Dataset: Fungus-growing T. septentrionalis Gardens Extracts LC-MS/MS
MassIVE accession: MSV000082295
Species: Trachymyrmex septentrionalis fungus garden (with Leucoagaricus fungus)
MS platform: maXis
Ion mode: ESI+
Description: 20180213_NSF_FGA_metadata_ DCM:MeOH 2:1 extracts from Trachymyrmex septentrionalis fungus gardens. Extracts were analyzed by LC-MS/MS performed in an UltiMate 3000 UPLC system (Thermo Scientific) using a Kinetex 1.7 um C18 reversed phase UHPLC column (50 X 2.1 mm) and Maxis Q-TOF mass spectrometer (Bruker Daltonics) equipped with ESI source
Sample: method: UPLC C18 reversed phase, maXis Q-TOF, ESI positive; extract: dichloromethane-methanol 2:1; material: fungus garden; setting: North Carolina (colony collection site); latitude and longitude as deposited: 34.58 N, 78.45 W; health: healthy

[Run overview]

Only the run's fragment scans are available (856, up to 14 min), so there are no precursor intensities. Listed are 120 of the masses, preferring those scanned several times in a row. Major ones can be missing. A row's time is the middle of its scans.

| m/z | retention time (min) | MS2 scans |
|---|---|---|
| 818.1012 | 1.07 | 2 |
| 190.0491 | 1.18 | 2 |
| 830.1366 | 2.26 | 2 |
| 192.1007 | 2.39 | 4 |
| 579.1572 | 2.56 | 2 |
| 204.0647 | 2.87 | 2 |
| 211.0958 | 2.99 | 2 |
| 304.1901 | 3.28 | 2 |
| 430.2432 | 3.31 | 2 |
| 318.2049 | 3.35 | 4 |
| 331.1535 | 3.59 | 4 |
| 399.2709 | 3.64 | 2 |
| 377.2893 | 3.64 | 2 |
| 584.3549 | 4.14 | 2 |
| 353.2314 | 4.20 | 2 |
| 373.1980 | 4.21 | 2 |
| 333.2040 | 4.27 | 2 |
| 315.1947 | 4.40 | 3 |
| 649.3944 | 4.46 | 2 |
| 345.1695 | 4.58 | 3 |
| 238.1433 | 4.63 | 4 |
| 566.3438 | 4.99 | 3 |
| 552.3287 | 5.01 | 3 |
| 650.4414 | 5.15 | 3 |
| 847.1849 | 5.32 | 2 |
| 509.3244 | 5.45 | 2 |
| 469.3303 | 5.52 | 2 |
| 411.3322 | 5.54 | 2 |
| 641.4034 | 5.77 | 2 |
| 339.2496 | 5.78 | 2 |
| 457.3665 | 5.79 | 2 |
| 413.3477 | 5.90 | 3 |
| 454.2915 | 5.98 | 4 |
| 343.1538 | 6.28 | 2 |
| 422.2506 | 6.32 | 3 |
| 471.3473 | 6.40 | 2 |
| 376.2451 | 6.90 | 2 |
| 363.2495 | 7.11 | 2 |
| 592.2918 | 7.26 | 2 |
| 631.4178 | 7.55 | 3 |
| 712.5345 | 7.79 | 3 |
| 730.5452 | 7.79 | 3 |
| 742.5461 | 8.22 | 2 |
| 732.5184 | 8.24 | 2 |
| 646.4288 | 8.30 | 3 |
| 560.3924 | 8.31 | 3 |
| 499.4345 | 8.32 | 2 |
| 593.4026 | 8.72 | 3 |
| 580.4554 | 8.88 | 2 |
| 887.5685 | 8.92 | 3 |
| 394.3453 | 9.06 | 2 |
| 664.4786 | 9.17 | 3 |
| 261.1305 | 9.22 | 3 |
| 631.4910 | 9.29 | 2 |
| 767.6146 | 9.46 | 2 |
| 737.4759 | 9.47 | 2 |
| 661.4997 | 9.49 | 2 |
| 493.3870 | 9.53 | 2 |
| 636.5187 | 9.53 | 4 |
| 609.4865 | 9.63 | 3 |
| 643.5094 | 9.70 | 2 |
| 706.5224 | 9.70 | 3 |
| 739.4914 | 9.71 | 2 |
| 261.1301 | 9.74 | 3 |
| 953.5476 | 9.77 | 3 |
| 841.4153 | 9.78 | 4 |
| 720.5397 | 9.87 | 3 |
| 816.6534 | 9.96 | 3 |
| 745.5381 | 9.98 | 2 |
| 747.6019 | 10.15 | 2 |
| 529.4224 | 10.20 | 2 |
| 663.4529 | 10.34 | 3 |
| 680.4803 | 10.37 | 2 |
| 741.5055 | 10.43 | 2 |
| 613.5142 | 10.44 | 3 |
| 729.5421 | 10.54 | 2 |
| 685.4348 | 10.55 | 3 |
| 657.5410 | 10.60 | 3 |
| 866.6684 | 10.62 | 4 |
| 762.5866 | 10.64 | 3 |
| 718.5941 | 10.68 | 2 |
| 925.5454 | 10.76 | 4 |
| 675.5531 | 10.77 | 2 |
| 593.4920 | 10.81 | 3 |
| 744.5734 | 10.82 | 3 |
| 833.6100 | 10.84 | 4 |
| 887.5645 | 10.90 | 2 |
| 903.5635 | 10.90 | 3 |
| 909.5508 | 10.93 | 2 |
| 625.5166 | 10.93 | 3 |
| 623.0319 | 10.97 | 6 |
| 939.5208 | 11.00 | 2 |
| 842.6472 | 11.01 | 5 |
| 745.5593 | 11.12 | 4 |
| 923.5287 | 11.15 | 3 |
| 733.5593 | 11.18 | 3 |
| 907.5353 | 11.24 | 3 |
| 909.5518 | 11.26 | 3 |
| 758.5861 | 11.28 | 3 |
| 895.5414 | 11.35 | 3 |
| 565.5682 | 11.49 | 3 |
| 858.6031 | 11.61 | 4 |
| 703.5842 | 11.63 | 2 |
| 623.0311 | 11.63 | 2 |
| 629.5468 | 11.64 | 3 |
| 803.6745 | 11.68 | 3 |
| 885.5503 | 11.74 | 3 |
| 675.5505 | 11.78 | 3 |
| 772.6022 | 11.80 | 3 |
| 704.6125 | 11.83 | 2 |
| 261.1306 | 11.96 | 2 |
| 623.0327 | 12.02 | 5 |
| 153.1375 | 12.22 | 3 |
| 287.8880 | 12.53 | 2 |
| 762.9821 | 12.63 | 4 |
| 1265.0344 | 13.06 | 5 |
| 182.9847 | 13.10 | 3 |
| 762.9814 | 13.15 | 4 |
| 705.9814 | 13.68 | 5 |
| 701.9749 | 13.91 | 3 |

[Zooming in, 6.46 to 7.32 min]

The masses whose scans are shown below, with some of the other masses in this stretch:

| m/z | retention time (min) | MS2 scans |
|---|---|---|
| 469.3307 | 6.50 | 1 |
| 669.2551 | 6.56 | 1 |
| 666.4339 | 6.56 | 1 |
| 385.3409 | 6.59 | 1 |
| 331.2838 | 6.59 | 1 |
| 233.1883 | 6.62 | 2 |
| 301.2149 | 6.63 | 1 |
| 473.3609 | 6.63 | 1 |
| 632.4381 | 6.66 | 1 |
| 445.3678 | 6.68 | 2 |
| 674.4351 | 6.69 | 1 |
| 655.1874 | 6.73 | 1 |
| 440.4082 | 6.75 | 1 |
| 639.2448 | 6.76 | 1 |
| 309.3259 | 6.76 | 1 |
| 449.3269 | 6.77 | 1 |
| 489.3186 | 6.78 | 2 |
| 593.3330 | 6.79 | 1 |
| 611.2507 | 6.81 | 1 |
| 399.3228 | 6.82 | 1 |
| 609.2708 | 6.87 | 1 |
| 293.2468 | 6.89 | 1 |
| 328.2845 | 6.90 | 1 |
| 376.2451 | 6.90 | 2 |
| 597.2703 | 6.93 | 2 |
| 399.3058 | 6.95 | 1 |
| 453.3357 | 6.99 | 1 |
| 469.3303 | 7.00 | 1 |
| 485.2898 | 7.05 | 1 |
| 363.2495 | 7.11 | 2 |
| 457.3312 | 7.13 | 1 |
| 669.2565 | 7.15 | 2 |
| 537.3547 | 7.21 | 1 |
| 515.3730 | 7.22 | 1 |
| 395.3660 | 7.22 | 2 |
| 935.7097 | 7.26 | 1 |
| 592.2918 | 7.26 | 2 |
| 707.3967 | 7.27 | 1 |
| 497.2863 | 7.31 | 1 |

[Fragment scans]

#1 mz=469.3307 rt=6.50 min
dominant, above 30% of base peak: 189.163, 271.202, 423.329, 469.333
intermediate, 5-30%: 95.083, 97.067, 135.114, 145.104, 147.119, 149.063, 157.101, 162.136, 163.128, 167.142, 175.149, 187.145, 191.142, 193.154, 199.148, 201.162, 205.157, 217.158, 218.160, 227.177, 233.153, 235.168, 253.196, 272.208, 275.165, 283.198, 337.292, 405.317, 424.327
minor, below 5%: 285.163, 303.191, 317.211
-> Ion formula C30H45O4+; adduct and structure open. A better scan would help confirm this.

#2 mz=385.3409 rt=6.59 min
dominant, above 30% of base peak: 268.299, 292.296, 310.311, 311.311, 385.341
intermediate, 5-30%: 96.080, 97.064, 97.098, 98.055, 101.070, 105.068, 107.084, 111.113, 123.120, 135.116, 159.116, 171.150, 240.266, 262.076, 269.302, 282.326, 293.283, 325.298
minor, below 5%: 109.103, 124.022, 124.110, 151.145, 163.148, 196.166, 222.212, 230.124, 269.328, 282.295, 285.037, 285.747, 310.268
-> Best ion formula, uncertain: C22H45N2O3+. A better scan would help confirm this. Confidence 0.73.
Annotated peaks: 385.341 = precursor | 310.311 = C20H40NO+ loss of C2H5NO2 | 293.283 = C20H37O+ loss of C2H8N2O2 | 268.299 = C18H38N+ | 171.150 = C9H19N2O+ | 163.148 = C12H19+ | 159.116 = C12H15+ | 135.116 = C10H15+ | 97.064 = C6H9O+ | 96.080 = C6H10N+

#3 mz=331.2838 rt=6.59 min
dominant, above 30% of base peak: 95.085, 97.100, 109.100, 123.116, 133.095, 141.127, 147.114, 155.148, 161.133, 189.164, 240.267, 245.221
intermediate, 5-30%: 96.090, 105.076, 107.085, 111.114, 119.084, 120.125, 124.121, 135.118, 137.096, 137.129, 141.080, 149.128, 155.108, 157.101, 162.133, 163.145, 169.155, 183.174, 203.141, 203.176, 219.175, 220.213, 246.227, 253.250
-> Best ion formula, uncertain: C19H39O4+. Much of the strong signal is not assigned to this ion.

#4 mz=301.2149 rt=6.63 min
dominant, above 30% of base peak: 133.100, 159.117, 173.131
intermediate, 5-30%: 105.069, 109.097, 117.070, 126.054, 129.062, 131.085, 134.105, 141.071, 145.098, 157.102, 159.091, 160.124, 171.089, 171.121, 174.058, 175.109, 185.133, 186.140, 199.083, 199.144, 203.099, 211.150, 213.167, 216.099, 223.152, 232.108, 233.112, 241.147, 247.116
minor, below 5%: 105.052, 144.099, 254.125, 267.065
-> Ion formula C20H29O2+; adduct and structure open. Confidence 1.00. Likely class: Prenol lipids.
Annotated peaks: 185.133 = C14H17+ | 159.117 = C12H15+ | 157.102 = C12H13+ | 141.071 = C11H9+ | 133.100 = C10H13+ | 131.085 = C10H11+ | 117.070 = C9H9+ | 105.069 = C8H9+

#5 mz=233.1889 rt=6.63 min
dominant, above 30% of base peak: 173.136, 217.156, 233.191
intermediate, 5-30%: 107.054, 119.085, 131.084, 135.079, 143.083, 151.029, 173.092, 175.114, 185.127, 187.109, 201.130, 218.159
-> Ion formula C16H25O+; adduct and structure open. A better scan would help confirm this. Much of the strong signal is not assigned to this ion.

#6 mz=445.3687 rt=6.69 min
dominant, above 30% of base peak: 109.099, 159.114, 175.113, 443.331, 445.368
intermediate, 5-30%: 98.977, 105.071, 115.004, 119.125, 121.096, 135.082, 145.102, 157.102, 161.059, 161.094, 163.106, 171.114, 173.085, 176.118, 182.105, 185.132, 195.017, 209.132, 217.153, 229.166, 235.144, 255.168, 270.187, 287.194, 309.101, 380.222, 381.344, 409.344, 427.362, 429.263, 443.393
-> Best ion formula, uncertain: C29H49O3+. Much of the strong signal is not assigned to this ion.

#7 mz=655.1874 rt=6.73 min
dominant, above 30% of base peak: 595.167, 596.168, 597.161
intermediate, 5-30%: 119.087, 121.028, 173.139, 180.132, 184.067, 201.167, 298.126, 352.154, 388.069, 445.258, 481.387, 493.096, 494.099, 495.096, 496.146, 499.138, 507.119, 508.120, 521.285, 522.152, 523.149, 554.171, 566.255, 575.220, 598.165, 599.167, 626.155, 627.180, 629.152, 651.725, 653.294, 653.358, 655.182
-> Precursor loses C2H4O2 to 595.167, HPO3 to 575.220. By mass alone: 173.139 C7H17N4O+.

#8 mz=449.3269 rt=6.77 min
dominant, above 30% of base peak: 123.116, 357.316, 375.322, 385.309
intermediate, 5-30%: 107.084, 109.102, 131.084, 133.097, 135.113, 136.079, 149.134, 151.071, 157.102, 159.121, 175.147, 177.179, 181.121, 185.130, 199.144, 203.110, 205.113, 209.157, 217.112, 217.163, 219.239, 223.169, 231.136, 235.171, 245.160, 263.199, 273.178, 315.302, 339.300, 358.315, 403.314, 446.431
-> Best ion formula, uncertain: C27H45O5+. Much of the strong signal is not assigned to this ion.

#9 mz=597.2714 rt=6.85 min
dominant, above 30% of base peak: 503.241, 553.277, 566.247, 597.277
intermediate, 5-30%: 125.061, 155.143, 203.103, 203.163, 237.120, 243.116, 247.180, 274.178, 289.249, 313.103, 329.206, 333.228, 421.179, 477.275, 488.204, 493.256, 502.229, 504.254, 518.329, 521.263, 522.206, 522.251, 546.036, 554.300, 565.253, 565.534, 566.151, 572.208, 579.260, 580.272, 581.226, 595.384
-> Precursor loses H2O to 579.260. By mass alone: 125.061 C7H9O2+. Candidate ion formulas, none certain: C32H36F3N4O4+, score 0.15.

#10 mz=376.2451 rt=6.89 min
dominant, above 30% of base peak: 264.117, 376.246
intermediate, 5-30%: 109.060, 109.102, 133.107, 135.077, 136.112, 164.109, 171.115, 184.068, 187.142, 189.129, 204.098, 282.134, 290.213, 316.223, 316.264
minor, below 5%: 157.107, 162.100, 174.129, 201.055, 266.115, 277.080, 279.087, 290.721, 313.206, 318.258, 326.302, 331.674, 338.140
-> Best ion formula, uncertain: C20H35NNaO4+. A better scan would help confirm this.

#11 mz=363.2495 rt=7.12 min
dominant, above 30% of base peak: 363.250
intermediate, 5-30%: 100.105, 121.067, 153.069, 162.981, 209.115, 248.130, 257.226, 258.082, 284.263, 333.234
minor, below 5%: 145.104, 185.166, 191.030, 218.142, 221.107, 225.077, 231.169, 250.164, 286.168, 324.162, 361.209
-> Best ion formula, uncertain: C20H36NaO4+.

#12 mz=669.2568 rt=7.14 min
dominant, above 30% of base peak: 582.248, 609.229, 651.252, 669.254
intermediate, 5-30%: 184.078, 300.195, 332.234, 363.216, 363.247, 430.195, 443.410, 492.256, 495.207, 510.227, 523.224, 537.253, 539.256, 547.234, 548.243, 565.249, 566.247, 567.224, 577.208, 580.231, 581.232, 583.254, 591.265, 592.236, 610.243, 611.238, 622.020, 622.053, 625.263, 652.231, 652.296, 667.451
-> Best ion formula, uncertain: C36H37N4O9+. Confidence 0.57.
Chance of each structure for C36H36N4O9 [M+H]+: CC1=C(CCC(=O)O)c2cc3nc(cc4[nH]c(cc5[nH]c(cc1n2)c(C)c5C(O)CC(=O)O)c(C)c4C=CC(=O)O)C(C)=C3CCC(=O)O (0.19) | something else (0.81)
Annotated peaks: 669.254 = precursor | 652.231 = C36H34N3O9+ loss of NH3 | 625.263 = C35H37N4O7+ loss of CO2 | 611.238 = C35H35N2O8+ loss of CH2N2O | 591.265 = C35H35N4O5+ loss of CH2O4 | 581.232 = C34H33N2O7+ loss of C2H4N2O2 | 577.208 = C33H29N4O6+ loss of C3H8O3 | 567.224 = C32H31N4O6+ | 565.249 = C33H33N4O5+ | 539.256 = C33H35N2O5+ | 523.224 = C32H31N2O5+ | 492.256 = C33H34NO3+

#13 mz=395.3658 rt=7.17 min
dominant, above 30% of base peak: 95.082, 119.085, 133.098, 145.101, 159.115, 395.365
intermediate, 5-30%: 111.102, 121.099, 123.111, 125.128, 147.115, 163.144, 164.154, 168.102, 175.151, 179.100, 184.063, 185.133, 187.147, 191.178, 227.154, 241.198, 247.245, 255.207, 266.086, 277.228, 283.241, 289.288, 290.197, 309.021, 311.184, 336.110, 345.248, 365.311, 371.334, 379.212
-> Best ion formula, uncertain: C29H47+. A better scan would help confirm this. Much of the strong signal is not assigned to this ion.

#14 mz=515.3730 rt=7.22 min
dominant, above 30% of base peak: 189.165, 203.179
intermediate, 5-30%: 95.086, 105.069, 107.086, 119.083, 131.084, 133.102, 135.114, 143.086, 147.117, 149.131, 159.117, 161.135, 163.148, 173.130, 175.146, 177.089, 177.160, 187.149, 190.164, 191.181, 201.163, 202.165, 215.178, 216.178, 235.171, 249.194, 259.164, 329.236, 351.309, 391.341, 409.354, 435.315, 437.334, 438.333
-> By mass alone: 159.117 C12H15+, 147.117 C11H15+, 143.086 C11H11+, 133.102 C10H13+, 107.086 C8H11+, 95.086 C7H11+.

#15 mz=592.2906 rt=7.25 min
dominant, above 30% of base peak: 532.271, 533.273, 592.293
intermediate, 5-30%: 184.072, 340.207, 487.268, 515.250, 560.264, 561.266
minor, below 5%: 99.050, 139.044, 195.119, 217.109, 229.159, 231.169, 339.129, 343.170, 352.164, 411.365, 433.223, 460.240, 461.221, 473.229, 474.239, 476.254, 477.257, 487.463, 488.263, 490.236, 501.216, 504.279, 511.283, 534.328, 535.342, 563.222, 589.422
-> Best ion formula, uncertain: C35H38N5O4+. Confidence 0.74.
Annotated peaks: 592.293 = precursor | 560.264 = C34H34N5O3+ loss of CH4O | 532.271 = C33H34N5O2+ loss of C2H4O2 | 504.279 = C32H34N5O+ loss of C3H4O3 | 487.268 = C29H35N4O3+ | 340.207 = C25H26N+

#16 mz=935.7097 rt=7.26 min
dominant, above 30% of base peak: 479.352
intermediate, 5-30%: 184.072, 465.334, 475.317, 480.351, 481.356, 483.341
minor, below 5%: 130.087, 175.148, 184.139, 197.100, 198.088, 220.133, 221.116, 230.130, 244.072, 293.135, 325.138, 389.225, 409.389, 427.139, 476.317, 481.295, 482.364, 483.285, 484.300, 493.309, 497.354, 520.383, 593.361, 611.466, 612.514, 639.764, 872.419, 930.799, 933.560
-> Ion formula C60H96NaO6+; adduct and structure open. Another ion of the same compound would help confirm this. Confidence 0.92.
Annotated peaks: 475.317 = C30H44NaO3+

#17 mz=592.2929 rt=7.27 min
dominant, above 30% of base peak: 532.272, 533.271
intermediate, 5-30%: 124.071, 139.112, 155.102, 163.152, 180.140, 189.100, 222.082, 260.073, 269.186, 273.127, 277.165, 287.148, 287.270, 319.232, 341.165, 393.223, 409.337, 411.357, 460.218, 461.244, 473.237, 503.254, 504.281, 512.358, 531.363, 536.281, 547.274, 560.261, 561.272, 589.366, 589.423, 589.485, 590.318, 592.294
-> Best ion formula, uncertain: C35H38N5O4+. A better scan would help confirm this. Confidence 0.72.
Annotated peaks: 592.294 = precursor | 547.274 = C34H35N4O3+ loss of CH3NO | 533.271 = C34H35N3O3+• | 532.272 = C33H34N5O2+ loss of C2H4O2 | 473.237 = C31H29N4O+ | 461.244 = C28H33N2O4+ | 393.223 = C29H29O+ | 341.165 = C23H21N2O+ | 277.165 = C14H21N4O2+ | 273.127 = C20H17O+ | 269.186 = C14H25N2O3+ | 260.073 = C17H10NO2+ | 180.140 = C11H18NO+ | 139.112 = C9H15O+

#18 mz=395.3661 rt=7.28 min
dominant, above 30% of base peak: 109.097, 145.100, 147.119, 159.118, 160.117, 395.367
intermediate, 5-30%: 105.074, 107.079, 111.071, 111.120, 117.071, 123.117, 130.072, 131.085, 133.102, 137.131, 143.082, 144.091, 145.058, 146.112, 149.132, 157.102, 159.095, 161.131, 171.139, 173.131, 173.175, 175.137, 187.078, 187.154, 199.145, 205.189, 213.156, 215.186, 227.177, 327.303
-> Best ion formula, uncertain: C29H47+.

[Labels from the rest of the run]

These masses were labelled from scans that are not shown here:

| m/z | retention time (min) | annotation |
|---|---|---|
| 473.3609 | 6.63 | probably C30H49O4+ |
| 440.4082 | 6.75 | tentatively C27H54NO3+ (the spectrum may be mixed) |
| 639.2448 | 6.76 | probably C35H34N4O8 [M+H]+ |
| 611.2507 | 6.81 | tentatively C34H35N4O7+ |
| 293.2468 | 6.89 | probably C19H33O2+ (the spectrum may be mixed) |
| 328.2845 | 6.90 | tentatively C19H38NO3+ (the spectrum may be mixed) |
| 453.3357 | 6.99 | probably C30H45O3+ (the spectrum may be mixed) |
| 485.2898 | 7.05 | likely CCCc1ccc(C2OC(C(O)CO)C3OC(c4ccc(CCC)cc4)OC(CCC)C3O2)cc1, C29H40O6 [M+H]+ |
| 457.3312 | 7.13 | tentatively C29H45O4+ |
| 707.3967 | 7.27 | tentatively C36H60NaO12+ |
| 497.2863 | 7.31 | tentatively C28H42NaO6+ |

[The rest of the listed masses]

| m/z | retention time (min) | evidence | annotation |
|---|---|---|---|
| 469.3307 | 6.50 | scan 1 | probably C30H45O4+ |
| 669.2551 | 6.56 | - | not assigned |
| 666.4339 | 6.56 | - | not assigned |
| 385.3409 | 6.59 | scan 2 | tentatively C22H45N2O3+ |
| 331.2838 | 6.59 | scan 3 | tentatively C19H39O4+ (the spectrum may be mixed) |
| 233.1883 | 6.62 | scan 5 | probably C16H25O+ (the spectrum may be mixed) |
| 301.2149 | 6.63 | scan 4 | C20H29O2+ |
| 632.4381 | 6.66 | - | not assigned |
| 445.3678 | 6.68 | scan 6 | tentatively C29H49O3+ (the spectrum may be mixed) |
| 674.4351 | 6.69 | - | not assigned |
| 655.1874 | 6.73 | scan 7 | not assigned |
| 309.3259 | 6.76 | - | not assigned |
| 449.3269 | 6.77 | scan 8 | tentatively C27H45O5+ (the spectrum may be mixed) |
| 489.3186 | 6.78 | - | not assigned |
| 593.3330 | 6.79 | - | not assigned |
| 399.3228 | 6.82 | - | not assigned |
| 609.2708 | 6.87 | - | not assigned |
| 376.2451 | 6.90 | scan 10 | tentatively C20H35NNaO4+ |
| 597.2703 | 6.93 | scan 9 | not assigned |
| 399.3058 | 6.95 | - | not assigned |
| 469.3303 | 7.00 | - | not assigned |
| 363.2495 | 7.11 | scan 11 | tentatively C20H36NaO4+ |
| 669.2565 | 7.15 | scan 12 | tentatively C36H37N4O9+ |
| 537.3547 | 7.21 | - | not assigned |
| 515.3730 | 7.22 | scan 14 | not assigned |
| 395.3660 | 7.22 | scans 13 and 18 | tentatively C29H47+ (the spectrum may be mixed) |
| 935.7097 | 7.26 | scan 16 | probably C60H96NaO6+ |
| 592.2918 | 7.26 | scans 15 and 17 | tentatively C35H38N5O4+ |